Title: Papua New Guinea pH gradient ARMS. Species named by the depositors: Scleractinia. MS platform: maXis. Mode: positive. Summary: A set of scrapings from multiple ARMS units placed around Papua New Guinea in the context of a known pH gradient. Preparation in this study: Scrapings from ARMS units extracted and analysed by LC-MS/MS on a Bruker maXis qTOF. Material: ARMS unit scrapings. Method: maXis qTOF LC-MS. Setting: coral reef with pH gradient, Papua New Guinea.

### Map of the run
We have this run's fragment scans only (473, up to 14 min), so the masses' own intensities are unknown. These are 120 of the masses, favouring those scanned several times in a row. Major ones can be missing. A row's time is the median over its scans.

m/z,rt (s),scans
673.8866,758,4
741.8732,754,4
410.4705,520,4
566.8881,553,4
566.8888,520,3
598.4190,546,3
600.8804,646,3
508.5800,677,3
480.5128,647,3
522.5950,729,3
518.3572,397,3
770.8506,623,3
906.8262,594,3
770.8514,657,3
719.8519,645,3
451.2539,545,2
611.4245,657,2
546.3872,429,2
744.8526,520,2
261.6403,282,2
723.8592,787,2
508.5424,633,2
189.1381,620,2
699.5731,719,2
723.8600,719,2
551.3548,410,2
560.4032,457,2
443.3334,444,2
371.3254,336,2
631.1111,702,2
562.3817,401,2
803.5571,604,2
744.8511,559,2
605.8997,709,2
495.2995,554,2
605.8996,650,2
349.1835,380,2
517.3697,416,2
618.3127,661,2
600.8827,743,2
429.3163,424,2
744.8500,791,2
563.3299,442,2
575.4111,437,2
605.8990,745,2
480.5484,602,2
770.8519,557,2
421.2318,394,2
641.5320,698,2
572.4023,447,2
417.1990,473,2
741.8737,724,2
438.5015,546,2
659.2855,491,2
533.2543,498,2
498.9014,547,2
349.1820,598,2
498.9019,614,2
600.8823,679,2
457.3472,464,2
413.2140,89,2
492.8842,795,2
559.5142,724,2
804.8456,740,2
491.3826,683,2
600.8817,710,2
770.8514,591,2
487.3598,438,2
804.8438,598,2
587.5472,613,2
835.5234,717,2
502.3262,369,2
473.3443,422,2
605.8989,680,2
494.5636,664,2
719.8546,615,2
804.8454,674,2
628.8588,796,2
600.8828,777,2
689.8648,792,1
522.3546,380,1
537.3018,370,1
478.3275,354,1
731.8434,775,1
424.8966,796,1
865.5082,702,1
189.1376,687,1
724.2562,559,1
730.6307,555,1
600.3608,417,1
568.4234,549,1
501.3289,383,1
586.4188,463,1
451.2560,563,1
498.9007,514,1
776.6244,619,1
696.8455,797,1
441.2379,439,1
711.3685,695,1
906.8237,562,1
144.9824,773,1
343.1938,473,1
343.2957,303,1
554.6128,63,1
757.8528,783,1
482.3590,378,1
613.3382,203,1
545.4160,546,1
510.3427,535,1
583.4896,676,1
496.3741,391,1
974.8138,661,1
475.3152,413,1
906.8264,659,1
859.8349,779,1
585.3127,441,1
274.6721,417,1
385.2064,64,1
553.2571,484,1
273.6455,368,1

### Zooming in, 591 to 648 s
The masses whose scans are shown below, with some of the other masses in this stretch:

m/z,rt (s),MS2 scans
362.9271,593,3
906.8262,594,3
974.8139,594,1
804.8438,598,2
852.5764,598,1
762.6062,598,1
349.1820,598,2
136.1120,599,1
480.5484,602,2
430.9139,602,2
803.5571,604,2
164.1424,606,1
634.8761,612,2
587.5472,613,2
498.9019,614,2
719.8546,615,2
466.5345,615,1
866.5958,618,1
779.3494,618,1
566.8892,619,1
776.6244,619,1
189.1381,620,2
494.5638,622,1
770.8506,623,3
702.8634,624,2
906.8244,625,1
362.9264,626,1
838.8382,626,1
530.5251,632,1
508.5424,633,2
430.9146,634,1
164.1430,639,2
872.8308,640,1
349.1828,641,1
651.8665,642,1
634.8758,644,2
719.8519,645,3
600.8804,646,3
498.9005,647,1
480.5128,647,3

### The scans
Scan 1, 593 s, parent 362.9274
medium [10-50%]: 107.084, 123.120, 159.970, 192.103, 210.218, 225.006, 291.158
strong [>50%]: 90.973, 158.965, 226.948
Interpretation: Likely salt cluster ion. This scan alone may not settle the call. (p = 0.76)

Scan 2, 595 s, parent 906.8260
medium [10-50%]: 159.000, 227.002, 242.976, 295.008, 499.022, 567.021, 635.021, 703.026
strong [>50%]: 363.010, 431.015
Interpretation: Likely salt cluster ion. This scan alone may not settle the call. (p = 0.87)

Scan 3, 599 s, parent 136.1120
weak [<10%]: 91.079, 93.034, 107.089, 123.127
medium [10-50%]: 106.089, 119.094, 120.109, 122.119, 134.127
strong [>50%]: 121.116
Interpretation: The ion is C9H14N+. This scan alone may not settle the call. Much of the strong signal is not assigned to this ion.

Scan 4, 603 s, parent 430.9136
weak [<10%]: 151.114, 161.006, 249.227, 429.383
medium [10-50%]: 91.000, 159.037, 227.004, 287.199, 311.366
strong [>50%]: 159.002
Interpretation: Likely salt cluster ion. This scan alone may not settle the call. (p = 0.58)

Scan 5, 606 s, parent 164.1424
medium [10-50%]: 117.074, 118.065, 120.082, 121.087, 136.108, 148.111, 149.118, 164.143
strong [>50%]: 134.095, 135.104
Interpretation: Likely formula C11H17N ([M+H]+, ion C11H18N+). (p = 0.89).
Peaks:
  120.082: C8H10N+ (C3H8 lost)
  134.095: C9H12N+ (C2H6 lost)
  148.111: C10H14N+ (CH4 lost)
  164.143: C11H18N+ (precursor)

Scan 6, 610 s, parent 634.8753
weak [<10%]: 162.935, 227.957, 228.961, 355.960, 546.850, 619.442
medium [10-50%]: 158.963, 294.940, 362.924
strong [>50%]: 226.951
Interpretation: Likely salt cluster ion. (p = 0.80)

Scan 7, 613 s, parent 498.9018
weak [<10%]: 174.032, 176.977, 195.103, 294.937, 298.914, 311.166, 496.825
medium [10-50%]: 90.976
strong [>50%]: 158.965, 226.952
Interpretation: Likely salt cluster ion. (p = 0.80)

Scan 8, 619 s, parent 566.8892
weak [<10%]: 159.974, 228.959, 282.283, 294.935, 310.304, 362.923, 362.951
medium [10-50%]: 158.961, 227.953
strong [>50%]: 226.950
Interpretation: Likely salt cluster ion. (p = 0.86)

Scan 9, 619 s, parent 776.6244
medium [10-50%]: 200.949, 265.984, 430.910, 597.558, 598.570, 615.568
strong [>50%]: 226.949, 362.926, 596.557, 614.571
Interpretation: Tentatively the lipid HexCer 37:0;O4 (C43H85NO10, [M+H]+).

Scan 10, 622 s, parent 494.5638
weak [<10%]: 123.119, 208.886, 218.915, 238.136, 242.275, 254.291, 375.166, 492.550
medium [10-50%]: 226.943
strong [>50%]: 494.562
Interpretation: Best ion formula, uncertain: C34H72N+. This scan alone may not settle the call.

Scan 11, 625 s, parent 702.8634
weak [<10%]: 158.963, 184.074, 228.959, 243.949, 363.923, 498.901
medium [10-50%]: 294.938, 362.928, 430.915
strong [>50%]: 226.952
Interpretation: Likely salt cluster ion. (p = 0.82)

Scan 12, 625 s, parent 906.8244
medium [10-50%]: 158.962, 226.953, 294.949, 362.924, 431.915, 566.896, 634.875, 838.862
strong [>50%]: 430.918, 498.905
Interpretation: Likely salt cluster ion. This scan alone may not settle the call. (p = 0.88)

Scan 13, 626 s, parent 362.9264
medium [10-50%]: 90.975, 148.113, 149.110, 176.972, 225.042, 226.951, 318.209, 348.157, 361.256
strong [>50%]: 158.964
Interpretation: Likely salt cluster ion. This scan alone may not settle the call. (p = 0.76)

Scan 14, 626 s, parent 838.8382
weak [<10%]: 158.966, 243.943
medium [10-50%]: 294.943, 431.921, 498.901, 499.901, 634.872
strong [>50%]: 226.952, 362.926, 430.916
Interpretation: Likely salt cluster ion. (p = 0.71)

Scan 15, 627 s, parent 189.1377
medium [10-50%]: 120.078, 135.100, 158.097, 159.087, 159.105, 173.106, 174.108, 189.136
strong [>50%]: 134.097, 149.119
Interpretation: Likely formula C12H16N2 ([M+H]+, ion C12H17N2+). (p = 0.81).
Peaks:
  134.097: C9H12N+ (C3H5N lost)
  158.097: C11H12N+ (CH5N lost)
  173.106: C11H13N2+ (CH4 lost)
Ranked candidates for C12H16N2 [M+H]+:
  3-(N-ethyl-3-methylanilino)propanenitrile, CCN(CCC#N)c1cccc(C)c1, p=0.12
  Ipidacrine, Nc1c2c(nc3c1CCC3)CCCC2, p=0.05
  something else, p=0.83

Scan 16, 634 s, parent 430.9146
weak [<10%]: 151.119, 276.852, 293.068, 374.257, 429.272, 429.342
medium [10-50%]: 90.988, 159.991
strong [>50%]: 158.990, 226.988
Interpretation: Likely salt cluster ion. This scan alone may not settle the call. (p = 0.76)

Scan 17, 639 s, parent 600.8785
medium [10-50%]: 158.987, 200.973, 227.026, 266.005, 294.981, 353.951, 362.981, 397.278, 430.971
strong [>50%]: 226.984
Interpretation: Likely inorganic or metal-containing ion. This scan alone may not settle the call. (p = 0.77)

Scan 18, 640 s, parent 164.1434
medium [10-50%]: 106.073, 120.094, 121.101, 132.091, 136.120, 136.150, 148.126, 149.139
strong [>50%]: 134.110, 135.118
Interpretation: Best ion formula, uncertain: C11H18N+. (p = 0.87).
Peaks:
  121.101: C9H13+ (C2H5N lost)
  135.118: C10H15+ (CH3N lost)

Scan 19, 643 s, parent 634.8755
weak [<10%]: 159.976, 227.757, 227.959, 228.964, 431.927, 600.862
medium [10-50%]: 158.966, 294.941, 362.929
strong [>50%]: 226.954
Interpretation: Likely salt cluster ion. (p = 0.80)

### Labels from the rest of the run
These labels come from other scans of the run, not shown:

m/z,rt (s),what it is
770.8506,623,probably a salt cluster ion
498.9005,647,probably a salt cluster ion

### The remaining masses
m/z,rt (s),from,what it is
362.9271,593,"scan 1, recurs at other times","probably a salt cluster ion (perhaps background, or a peak's tail)"
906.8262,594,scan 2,probably a salt cluster ion
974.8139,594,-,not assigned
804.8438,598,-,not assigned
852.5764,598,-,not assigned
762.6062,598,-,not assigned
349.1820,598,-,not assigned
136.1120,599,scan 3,probably C9H14N+ (the spectrum may be mixed)
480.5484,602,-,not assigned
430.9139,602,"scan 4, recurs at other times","probably a salt cluster ion (perhaps background, or a peak's tail)"
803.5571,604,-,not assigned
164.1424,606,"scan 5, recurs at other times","probably C11H17N [M+H]+ (perhaps background, or a peak's tail)"
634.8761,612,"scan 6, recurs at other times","probably a salt cluster ion (perhaps background, or a peak's tail)"
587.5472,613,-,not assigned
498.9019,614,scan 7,probably a salt cluster ion
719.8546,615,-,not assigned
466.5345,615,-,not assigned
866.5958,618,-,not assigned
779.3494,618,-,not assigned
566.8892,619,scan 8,probably a salt cluster ion
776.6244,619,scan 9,"tentatively HexCer 37:0;O4, C43H85NO10 [M+H]+"
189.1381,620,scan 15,probably C12H16N2 [M+H]+
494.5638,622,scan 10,tentatively C34H72N+
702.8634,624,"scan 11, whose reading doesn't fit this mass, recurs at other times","not assigned (perhaps background, or a peak's tail)"
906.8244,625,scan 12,probably a salt cluster ion
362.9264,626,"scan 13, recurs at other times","probably a salt cluster ion (perhaps background, or a peak's tail)"
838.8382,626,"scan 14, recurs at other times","probably a salt cluster ion (perhaps background, or a peak's tail)"
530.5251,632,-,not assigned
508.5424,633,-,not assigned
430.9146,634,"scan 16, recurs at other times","probably a salt cluster ion (perhaps background, or a peak's tail)"
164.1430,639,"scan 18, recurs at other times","tentatively C11H18N+ (perhaps background, or a peak's tail)"
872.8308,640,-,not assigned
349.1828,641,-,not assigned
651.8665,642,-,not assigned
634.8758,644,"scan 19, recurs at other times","probably a salt cluster ion (perhaps background, or a peak's tail)"
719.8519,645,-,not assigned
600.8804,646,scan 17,probably an inorganic or metal-containing ion
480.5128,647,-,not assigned